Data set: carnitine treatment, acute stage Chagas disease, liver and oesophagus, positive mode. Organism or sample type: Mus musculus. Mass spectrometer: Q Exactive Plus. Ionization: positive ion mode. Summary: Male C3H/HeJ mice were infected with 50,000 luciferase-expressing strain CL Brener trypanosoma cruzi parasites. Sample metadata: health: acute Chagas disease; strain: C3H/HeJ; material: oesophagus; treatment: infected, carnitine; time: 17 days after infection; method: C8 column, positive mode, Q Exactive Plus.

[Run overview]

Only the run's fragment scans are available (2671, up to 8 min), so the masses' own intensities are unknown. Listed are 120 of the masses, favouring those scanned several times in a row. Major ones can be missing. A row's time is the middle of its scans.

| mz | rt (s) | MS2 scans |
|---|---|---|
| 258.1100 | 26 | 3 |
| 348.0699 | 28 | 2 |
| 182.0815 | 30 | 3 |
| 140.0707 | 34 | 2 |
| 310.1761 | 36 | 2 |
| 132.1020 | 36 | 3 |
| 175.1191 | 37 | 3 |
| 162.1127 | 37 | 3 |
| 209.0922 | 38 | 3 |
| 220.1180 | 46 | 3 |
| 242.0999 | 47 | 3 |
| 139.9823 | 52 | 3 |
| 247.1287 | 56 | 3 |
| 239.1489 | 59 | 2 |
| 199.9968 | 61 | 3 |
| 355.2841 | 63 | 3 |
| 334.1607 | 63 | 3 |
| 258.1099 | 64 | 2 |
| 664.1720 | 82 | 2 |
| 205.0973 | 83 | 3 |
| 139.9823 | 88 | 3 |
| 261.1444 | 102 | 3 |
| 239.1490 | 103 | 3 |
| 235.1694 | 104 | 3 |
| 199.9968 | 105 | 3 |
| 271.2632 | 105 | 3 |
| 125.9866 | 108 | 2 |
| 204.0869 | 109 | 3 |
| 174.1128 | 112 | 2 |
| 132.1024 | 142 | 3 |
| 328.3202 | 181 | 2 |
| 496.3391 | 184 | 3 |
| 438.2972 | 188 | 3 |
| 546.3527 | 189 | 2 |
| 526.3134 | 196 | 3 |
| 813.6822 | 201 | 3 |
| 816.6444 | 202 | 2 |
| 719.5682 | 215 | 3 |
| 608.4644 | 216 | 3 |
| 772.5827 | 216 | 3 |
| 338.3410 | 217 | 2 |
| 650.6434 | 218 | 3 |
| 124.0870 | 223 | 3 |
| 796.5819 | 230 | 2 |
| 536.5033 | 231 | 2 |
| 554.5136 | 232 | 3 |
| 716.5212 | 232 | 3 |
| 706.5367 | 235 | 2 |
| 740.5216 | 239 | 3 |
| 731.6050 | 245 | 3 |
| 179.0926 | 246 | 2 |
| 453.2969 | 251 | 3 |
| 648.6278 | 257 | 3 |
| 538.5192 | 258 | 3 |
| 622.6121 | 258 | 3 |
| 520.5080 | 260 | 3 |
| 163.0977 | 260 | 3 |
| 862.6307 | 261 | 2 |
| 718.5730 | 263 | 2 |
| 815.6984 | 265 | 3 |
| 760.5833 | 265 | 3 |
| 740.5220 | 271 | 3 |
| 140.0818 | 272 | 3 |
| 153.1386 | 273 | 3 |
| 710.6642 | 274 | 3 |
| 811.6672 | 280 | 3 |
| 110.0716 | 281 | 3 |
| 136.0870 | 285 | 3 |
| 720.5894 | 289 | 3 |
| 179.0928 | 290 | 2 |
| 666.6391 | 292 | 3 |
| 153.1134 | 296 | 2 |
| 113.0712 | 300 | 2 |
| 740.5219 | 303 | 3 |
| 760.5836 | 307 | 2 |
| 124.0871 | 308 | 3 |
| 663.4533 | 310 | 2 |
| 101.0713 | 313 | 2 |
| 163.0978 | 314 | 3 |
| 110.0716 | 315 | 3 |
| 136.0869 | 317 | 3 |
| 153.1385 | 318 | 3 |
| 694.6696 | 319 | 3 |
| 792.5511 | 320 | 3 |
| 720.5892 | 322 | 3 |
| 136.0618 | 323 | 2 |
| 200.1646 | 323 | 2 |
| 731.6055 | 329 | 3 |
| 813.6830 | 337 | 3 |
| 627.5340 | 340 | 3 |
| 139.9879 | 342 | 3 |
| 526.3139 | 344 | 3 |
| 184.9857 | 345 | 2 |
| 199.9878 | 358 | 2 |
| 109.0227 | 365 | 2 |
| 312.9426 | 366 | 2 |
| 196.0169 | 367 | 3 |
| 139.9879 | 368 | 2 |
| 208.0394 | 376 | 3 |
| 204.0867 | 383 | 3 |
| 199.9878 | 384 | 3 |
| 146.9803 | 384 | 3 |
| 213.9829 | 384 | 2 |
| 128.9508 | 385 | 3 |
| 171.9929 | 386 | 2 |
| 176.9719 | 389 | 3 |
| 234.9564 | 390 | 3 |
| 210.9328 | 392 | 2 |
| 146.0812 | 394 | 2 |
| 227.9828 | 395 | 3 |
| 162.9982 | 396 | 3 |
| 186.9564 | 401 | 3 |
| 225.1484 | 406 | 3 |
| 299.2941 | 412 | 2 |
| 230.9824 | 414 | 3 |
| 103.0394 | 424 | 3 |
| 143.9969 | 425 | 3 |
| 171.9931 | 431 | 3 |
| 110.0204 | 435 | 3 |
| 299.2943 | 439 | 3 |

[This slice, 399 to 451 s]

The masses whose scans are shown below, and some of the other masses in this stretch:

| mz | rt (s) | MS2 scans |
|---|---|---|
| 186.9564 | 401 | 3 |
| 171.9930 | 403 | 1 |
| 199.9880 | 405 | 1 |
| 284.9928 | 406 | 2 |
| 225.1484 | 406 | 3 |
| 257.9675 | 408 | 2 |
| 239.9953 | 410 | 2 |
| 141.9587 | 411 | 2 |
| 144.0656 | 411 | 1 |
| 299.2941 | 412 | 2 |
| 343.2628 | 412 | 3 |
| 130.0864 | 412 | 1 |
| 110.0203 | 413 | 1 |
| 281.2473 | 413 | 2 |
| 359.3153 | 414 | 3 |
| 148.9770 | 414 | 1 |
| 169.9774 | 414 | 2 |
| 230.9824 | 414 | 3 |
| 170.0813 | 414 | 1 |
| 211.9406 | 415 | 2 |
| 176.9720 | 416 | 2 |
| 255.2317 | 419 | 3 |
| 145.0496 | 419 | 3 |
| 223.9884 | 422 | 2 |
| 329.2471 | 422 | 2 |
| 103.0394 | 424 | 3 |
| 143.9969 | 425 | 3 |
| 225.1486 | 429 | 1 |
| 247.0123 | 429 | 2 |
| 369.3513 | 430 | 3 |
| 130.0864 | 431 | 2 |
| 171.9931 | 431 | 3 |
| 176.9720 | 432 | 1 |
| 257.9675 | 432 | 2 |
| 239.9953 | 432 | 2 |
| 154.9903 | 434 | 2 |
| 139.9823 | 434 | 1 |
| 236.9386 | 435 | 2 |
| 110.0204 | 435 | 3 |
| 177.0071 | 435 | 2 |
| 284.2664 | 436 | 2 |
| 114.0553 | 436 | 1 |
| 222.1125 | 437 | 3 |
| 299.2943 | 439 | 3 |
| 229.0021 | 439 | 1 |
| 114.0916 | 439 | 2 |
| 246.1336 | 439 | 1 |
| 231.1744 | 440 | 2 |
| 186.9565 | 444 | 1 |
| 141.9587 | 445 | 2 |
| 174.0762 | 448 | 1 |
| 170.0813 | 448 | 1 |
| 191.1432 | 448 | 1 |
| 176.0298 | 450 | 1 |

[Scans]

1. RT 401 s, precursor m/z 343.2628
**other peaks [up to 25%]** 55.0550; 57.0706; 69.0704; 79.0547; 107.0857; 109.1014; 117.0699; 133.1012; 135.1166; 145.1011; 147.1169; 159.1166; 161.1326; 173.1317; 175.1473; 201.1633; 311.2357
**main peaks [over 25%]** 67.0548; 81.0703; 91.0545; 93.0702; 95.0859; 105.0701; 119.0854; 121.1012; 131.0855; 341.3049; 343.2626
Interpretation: Composition C23H35O2+; not identified further.
Annotated peaks:
- 343.2626 precursor
- 201.1633 C15H21+ (loss of C8H14O2)
- 161.1326 C12H17+ (loss of C11H18O2)
- 159.1166 C12H15+ (loss of C11H20O2)
- 147.1169 C11H15+ (loss of C12H20O2)
- 145.1011 C11H13+ (loss of C12H22O2)
- 135.1166 C10H15+
- 133.1012 C10H13+
- 131.0855 C10H11+
- 121.1012 C9H13+
- 119.0854 C9H11+
- 117.0699 C9H9+
- 109.1014 C8H13+
- 107.0857 C8H11+
- 105.0701 C8H9+
- 95.0859 C7H11+
- 93.0702 C7H9+
- 91.0545 C7H7+
- 81.0703 C6H9+
- 79.0547 C6H7+
- 69.0704 C5H9+
- 67.0548 C5H7+
- 57.0706 C4H9+
- 55.0550 C4H7+

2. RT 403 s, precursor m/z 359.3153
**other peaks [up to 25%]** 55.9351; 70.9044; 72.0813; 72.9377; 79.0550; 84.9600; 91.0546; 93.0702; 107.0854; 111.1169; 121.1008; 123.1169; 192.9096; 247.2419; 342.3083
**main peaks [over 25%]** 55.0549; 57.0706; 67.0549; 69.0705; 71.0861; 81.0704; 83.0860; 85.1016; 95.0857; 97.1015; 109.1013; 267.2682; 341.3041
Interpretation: Likely formula C21H42O4 ([M+H]+, ion C21H43O4+).
Annotated peaks:
- 341.3041 C21H41O3+ (loss of H2O)
- 267.2682 C18H35O+ (loss of C3H8O3)
- 247.2419 C18H31+
- 123.1169 C9H15+
- 121.1008 C9H13+
- 111.1169 C8H15+
- 109.1013 C8H13+
- 107.0854 C8H11+
- 97.1015 C7H13+
- 95.0857 C7H11+
- 93.0702 C7H9+
- 91.0546 C7H7+
- 85.1016 C6H13+
- 83.0860 C6H11+
- 81.0704 C6H9+
- 79.0550 C6H7+
- 71.0861 C5H11+
- 69.0705 C5H9+
- 67.0549 C5H7+
- 57.0706 C4H9+
- 55.0549 C4H7+

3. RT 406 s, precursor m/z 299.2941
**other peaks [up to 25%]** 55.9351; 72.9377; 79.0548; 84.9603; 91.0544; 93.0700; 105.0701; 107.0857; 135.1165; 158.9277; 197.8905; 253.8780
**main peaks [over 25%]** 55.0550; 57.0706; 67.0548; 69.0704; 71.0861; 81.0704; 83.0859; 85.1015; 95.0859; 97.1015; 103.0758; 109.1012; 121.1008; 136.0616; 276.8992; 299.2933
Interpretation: Likely formula C19H38O2 ([M+H]+, ion C19H39O2+). Class: Fatty Acyls.
Annotated peaks:
- 299.2933 precursor
- 135.1165 C10H15+
- 121.1008 C9H13+
- 109.1012 C8H13+
- 107.0857 C8H11+
- 103.0758 C5H11O2+ (loss of C14H28)
- 97.1015 C7H13+
- 95.0859 C7H11+
- 93.0700 C7H9+
- 85.1015 C6H13+
- 83.0859 C6H11+
- 81.0704 C6H9+
- 79.0548 C6H7+
- 71.0861 C5H11+
- 69.0704 C5H9+
- 67.0548 C5H7+
- 57.0706 C4H9+
- 55.0550 C4H7+

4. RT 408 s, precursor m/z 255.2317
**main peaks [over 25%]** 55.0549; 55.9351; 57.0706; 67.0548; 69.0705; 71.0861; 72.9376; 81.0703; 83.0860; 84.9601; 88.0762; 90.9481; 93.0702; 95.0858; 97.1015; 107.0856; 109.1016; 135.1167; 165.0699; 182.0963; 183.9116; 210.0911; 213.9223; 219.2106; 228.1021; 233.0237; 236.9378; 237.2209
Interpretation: Composition C16H31O2+; not identified further.
Annotated peaks:
- 237.2209 C16H29O+ (loss of H2O)
- 219.2106 C16H27+ (loss of 2 H2O)
- 135.1167 C10H15+
- 109.1016 C8H13+ (loss of C8H18O2)
- 107.0856 C8H11+
- 97.1015 C7H13+ (loss of C9H18O2)
- 95.0858 C7H11+ (loss of C9H20O2)
- 93.0702 C7H9+
- 83.0860 C6H11+ (loss of C10H20O2)
- 81.0703 C6H9+ (loss of C10H22O2)
- 71.0861 C5H11+ (loss of C11H20O2)
- 69.0705 C5H9+ (loss of C11H22O2)
- 67.0548 C5H7+ (loss of C11H24O2)
- 57.0706 C4H9+ (loss of C12H22O2)
- 55.0549 C4H7+

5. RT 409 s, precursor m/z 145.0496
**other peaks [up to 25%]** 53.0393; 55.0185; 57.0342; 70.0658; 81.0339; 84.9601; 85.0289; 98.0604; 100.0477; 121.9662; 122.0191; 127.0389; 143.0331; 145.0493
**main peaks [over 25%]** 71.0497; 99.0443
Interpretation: Composition C6H9O4+; not identified further.
Annotated peaks:
- 145.0493 precursor
- 127.0389 C6H7O3+ (loss of H2O)
- 99.0443 C5H7O2+ (loss of CH2O2)
- 85.0289 C4H5O2+ (loss of C2H4O2)
- 81.0339 C5H5O+ (loss of CH2O2 + H2O)
- 71.0497 C4H7O+ (loss of C2H2O3)
- 53.0393 C4H5+ (loss of C2H4O4)

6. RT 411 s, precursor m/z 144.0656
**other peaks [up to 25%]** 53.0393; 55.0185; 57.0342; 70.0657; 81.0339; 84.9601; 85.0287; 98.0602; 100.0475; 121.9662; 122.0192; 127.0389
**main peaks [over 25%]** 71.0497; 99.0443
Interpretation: Composition C6H10NO3+; not identified further.
Candidates for C6H6O3 [M+NH4]+, with the chance of each:
- 3-hydroxy-5-methylfuran-2-carbaldehyde, Cc1cc(O)c(C=O)o1: 0.08
- 2-methyl-5-methylenefuran-3,4-dione, C=C1OC(C)C(=O)C1=O: 0.07
- none of these: 0.85
Annotated peaks:
- 127.0389 C6H7O3+ (loss of NH3)
- 99.0443 C5H7O2+ (loss of CH3NO)
- 85.0287 C4H5O2+ (loss of C2H5NO)
- 81.0339 C5H5O+ (loss of CH5NO2)
- 71.0497 C4H7O+ (loss of C2H3NO2)
- 57.0342 C3H5O+ (loss of C3H5NO2)
- 55.0185 C3H3O+ (loss of C3H7NO2)
- 53.0393 C4H5+ (loss of C2H5NO3)

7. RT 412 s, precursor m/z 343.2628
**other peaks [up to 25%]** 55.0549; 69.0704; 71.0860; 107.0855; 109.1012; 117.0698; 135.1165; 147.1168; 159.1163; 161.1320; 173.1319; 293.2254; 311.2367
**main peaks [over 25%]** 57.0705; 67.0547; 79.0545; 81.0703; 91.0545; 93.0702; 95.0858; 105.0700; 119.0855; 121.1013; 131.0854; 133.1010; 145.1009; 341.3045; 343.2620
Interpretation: Composition C23H35O2+; not identified further. Class: Fatty Acyls.
Annotated peaks:
- 343.2620 precursor
- 311.2367 C22H31O+ (loss of CH4O)
- 173.1319 C13H17+ (loss of C10H18O2)
- 161.1320 C12H17+ (loss of C11H18O2)
- 159.1163 C12H15+ (loss of C11H20O2)
- 147.1168 C11H15+ (loss of C12H20O2)
- 145.1009 C11H13+ (loss of C12H22O2)
- 135.1165 C10H15+
- 133.1010 C10H13+
- 131.0854 C10H11+
- 121.1013 C9H13+
- 119.0855 C9H11+
- 117.0698 C9H9+
- 109.1012 C8H13+
- 107.0855 C8H11+
- 105.0700 C8H9+
- 95.0858 C7H11+
- 93.0702 C7H9+
- 91.0545 C7H7+
- 81.0703 C6H9+
- 79.0545 C6H7+
- 71.0860 C5H11+
- 69.0704 C5H9+
- 67.0547 C5H7+
- 57.0705 C4H9+
- 55.0549 C4H7+

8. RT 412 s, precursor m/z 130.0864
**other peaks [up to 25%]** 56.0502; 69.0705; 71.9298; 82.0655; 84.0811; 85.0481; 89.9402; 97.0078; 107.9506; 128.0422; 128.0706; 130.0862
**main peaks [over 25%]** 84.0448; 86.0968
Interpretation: Composition C6H12NO2+; not identified further.
Annotated peaks:
- 130.0862 precursor
- 86.0968 C5H12N+ (loss of CO2)
- 84.0811 C5H10N+ (loss of CH2O2)
- 84.0448 C4H6NO+ (loss of C2H6O)
- 82.0655 C5H8N+ (loss of CH4O2)
- 69.0705 C5H9+ (loss of CH3NO2)

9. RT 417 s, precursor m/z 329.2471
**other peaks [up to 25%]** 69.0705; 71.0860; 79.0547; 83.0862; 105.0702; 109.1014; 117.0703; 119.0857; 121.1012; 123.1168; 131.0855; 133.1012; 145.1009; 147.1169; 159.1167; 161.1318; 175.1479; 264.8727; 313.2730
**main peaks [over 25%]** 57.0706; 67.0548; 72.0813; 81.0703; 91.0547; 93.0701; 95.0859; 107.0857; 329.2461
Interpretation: Low-mass fragments fit 159.1167 C12H15+, 147.1169 C11H15+, 145.1009 C11H13+, 133.1012 C10H13+, 131.0855 C10H11+, 123.1168 C9H15+, 121.1012 C9H13+, 119.0857 C9H11+, 117.0703 C9H9+, 109.1014 C8H13+, 107.0857 C8H11+, 105.0702 C8H9+, 95.0859 C7H11+, 93.0701 C7H9+, 91.0547 C7H7+, 83.0862 C6H11+, 81.0703 C6H9+, 79.0547 C6H7+, 72.0813 C4H10N+, 71.0860 C5H11+, 69.0705 C5H9+, 67.0548 C5H7+, 57.0706 C4H9+. Possible markers: 91.0547 (benzyl or tropylium). No confident formula. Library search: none.

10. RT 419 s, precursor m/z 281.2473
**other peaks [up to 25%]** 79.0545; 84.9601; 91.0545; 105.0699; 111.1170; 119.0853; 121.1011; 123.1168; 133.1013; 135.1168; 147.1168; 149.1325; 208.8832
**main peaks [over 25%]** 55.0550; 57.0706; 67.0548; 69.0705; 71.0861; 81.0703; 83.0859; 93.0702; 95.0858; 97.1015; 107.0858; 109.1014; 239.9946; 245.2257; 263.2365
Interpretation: Composition C18H33O2+; not identified further. Class: Fatty Acyls.
Annotated peaks:
- 263.2365 C18H31O+ (loss of H2O)
- 245.2257 C18H29+ (loss of 2 H2O)
- 149.1325 C11H17+ (loss of C7H16O2)
- 147.1168 C11H15+
- 135.1168 C10H15+ (loss of C8H18O2)
- 133.1013 C10H13+
- 123.1168 C9H15+ (loss of C9H18O2)
- 121.1011 C9H13+ (loss of C9H20O2)
- 119.0853 C9H11+
- 111.1170 C8H15+ (loss of C10H18O2)
- 109.1014 C8H13+ (loss of C10H20O2)
- 107.0858 C8H11+ (loss of C10H22O2)
- 105.0699 C8H9+
- 97.1015 C7H13+ (loss of C11H20O2)
- 95.0858 C7H11+ (loss of C11H22O2)
- 93.0702 C7H9+ (loss of C11H24O2)
- 91.0545 C7H7+
- 83.0859 C6H11+ (loss of C12H22O2)
- 81.0703 C6H9+
- 79.0545 C6H7+
- 71.0861 C5H11+
- 69.0705 C5H9+
- 67.0548 C5H7+
- 57.0706 C4H9+
- 55.0550 C4H7+

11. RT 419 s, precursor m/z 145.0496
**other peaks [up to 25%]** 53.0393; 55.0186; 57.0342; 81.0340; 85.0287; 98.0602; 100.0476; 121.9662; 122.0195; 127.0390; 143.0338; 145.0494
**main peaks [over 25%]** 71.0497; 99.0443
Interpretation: Composition C6H9O4+; not identified further.
Annotated peaks:
- 145.0494 precursor
- 127.0390 C6H7O3+ (loss of H2O)
- 99.0443 C5H7O2+ (loss of CH2O2)
- 85.0287 C4H5O2+ (loss of C2H4O2)
- 81.0340 C5H5O+ (loss of CH2O2 + H2O)
- 71.0497 C4H7O+ (loss of C2H2O3)
- 55.0186 C3H3O+ (loss of C3H6O3)
- 53.0393 C4H5+ (loss of C2H4O4)

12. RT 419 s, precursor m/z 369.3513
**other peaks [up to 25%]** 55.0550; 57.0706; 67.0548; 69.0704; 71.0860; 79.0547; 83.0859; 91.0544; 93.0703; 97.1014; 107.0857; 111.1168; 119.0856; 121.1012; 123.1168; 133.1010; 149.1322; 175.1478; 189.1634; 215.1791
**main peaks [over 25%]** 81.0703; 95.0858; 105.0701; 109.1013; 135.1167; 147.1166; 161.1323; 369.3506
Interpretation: Composition C27H45+; not identified further.
Annotated peaks:
- 369.3506 precursor
- 215.1791 C16H23+ (loss of C11H22)
- 189.1634 C14H21+ (loss of C13H24)
- 175.1478 C13H19+ (loss of C14H26)
- 161.1323 C12H17+
- 149.1322 C11H17+
- 147.1166 C11H15+
- 135.1167 C10H15+
- 133.1010 C10H13+
- 123.1168 C9H15+
- 121.1012 C9H13+
- 119.0856 C9H11+
- 111.1168 C8H15+
- 109.1013 C8H13+
- 107.0857 C8H11+
- 105.0701 C8H9+
- 97.1014 C7H13+
- 95.0858 C7H11+
- 93.0703 C7H9+
- 91.0544 C7H7+
- 83.0859 C6H11+
- 81.0703 C6H9+
- 79.0547 C6H7+
- 71.0860 C5H11+
- 69.0704 C5H9+
- 67.0548 C5H7+
- 57.0706 C4H9+
- 55.0550 C4H7+

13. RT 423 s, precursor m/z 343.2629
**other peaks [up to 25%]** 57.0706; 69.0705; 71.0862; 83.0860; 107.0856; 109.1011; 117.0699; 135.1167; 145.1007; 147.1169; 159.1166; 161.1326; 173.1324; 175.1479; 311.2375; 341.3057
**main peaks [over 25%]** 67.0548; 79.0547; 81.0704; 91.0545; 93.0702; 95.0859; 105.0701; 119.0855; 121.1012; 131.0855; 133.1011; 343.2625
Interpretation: Composition C23H35O2+; not identified further. Class: Fatty Acyls.
Annotated peaks:
- 343.2625 precursor
- 311.2375 C22H31O+ (loss of CH4O)
- 175.1479 C13H19+ (loss of C10H16O2)
- 173.1324 C13H17+ (loss of C10H18O2)
- 161.1326 C12H17+ (loss of C11H18O2)
- 159.1166 C12H15+ (loss of C11H20O2)
- 147.1169 C11H15+ (loss of C12H20O2)
- 145.1007 C11H13+ (loss of C12H22O2)
- 135.1167 C10H15+
- 133.1011 C10H13+
- 131.0855 C10H11+
- 121.1012 C9H13+
- 119.0855 C9H11+
- 117.0699 C9H9+
- 109.1011 C8H13+
- 107.0856 C8H11+
- 105.0701 C8H9+
- 95.0859 C7H11+
- 93.0702 C7H9+
- 91.0545 C7H7+
- 83.0860 C6H11+
- 81.0704 C6H9+
- 79.0547 C6H7+
- 71.0862 C5H11+
- 69.0705 C5H9+
- 67.0548 C5H7+
- 57.0706 C4H9+

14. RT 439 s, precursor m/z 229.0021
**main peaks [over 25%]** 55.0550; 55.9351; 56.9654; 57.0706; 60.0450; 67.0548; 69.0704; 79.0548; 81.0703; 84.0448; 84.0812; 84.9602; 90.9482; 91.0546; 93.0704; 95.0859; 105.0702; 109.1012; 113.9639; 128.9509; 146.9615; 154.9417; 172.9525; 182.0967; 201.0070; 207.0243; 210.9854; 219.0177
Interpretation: Mass differences fit CO to 201.0070. No confident formula. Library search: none.

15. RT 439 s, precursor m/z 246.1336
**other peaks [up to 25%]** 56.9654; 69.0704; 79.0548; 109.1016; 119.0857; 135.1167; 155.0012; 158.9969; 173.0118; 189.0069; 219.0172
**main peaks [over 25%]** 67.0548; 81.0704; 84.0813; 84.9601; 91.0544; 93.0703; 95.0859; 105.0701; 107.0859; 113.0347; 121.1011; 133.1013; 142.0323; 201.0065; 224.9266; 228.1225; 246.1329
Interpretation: Best ion formula, uncertain: C11H20NO5+. This ion alone may not settle the call.

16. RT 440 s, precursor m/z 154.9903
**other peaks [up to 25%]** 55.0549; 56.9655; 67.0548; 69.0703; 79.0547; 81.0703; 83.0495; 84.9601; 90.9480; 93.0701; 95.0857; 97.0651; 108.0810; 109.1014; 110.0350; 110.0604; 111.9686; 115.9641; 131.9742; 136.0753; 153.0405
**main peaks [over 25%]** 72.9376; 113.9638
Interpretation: Likely iron adduct ion: FeC4H7N2O+.

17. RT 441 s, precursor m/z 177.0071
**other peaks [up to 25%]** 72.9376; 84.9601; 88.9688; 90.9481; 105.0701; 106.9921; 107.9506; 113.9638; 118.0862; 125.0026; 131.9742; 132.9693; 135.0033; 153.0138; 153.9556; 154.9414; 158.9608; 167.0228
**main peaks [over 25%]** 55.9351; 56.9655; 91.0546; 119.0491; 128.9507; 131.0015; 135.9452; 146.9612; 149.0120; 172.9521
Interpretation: Likely iron adduct ion: FeC2H9N4O2+.

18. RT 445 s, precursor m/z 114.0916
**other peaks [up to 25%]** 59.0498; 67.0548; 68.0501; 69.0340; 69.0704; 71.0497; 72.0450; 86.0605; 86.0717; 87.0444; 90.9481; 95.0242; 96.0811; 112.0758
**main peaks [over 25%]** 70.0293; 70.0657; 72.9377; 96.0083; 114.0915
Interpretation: Likely formula C6H11NO ([M+H]+, ion C6H12NO+).
Candidates, with the chance of each:
- Aminocaproic acid, NCCCCCC(=O)O as [M+H-H2O]+: 0.07
- 2,4,5-trimethyl-2,5-dihydro-1,3-oxazole, CC1=NC(C)OC1C as [M+H]+: 0.04
- 2-[[(1E)-buta-1,3-dienyl]amino]ethanol, C=CC=CNCCO as [M+H]+: 0.03
- none of these: 0.86
Annotated peaks:
- 114.0915 precursor
- 96.0811 C6H10N+ (loss of H2O)
- 86.0605 C4H8NO+ (loss of C2H4)
- 71.0497 C4H7O+ (loss of C2H5N)
- 70.0657 C4H8N+ (loss of C2H4O)
- 70.0293 C3H4NO+ (loss of C3H8)
- 69.0704 C5H9+ (loss of CH3NO)
- 69.0340 C4H5O+ (loss of C2H7N)
- 68.0501 C4H6N+ (loss of C2H6O)
- 67.0548 C5H7+ (loss of CH5NO)
- 59.0498 C3H7O+ (loss of C3H5N)

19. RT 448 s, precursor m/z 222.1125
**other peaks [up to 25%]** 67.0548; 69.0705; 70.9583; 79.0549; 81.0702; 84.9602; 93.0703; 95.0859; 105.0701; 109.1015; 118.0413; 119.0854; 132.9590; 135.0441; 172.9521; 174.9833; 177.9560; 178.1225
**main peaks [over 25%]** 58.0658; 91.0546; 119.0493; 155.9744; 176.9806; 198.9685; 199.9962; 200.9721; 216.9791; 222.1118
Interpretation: Best ion formula, uncertain: C12H16NO3+. The call may need more than this one scan. Much of the strong signal is not assigned to this ion.

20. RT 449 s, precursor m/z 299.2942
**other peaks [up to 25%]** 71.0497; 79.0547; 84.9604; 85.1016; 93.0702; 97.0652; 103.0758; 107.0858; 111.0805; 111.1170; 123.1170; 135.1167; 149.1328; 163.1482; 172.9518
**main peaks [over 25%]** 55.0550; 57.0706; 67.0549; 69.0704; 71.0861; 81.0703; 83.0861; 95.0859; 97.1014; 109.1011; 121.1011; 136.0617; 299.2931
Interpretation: Formula candidates: C19H39O2+ 0.90. If right, neutral C19H38O2, [M+H]+. If C19H39O2+: fragment formulas: 163.1482 C12H19+, 149.1328 C11H17+, 135.1167 C10H15+, 123.1170 C9H15+, 121.1011 C9H13+, 111.1170 C8H15+, 111.0805 C7H11O+, 109.1011 C8H13+, 107.0858 C8H11+, 103.0758 C5H11O2+, 97.1014 C7H13+, 97.0652 C6H9O+, 95.0859 C7H11+, 93.0702 C7H9+, 85.1016 C6H13+, 83.0861 C6H11+, 81.0703 C6H9+, 79.0547 C6H7+, 71.0861 C5H11+, 71.0497 C4H7O+, 69.0704 C5H9+, 67.0549 C5H7+, 57.0706 C4H9+, 55.0550 C4H7+. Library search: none.

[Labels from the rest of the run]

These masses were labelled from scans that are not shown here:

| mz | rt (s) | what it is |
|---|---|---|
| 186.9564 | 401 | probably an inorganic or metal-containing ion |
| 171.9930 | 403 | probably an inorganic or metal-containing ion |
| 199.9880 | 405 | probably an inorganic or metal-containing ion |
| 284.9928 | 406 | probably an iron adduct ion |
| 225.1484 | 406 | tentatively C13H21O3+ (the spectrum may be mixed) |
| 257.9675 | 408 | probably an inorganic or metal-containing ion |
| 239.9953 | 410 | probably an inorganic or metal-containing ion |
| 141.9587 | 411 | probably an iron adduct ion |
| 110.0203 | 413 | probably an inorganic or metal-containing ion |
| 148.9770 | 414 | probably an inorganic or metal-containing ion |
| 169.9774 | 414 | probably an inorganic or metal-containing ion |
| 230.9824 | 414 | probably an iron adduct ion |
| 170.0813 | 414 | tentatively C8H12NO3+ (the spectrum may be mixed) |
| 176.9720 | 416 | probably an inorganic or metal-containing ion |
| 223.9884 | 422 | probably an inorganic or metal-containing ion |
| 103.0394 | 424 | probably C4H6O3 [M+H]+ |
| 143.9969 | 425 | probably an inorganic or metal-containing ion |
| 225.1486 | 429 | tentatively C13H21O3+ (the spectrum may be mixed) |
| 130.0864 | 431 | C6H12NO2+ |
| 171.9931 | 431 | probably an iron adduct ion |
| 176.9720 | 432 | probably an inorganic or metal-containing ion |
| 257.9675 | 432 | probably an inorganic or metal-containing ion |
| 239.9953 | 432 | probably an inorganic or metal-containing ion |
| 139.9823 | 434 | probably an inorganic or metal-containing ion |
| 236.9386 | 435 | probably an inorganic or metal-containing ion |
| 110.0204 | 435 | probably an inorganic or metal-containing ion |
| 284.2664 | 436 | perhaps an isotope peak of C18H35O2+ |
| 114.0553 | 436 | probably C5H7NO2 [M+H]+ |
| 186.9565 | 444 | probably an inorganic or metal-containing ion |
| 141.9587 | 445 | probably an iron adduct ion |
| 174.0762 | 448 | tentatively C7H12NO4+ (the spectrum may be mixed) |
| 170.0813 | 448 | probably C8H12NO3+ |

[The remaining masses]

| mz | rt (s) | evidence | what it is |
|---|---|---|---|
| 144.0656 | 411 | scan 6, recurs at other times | C6H10NO3+ (perhaps background, or a peak's tail) |
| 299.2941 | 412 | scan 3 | probably C19H38O2 [M+H]+ |
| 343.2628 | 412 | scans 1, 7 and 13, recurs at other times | C23H35O2+ (perhaps background, or a peak's tail) |
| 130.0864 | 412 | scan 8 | C6H12NO2+ |
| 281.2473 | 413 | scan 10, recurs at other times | C18H33O2+ (perhaps background, or a peak's tail) |
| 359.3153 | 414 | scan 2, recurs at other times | probably C21H42O4 [M+H]+ (perhaps background, or a peak's tail) |
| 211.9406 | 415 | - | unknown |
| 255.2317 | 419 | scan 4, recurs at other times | C16H31O2+ (perhaps background, or a peak's tail) |
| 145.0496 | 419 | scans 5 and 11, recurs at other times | C6H9O4+ (perhaps background, or a peak's tail) |
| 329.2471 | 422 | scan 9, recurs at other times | unknown (perhaps background, or a peak's tail) |
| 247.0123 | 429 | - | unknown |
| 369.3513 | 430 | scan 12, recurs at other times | C27H45+ (perhaps background, or a peak's tail) |
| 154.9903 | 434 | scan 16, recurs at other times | probably an iron adduct ion (perhaps background, or a peak's tail) |
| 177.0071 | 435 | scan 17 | probably an iron adduct ion |
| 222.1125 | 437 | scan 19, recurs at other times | tentatively C12H16NO3+ (the spectrum may be mixed) (perhaps background, or a peak's tail) |
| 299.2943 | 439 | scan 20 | unknown |
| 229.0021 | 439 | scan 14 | unknown |
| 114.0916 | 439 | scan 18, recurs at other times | probably C6H11NO [M+H]+ (perhaps background, or a peak's tail) |
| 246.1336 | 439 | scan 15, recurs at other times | tentatively C11H20NO5+ (perhaps background, or a peak's tail) |
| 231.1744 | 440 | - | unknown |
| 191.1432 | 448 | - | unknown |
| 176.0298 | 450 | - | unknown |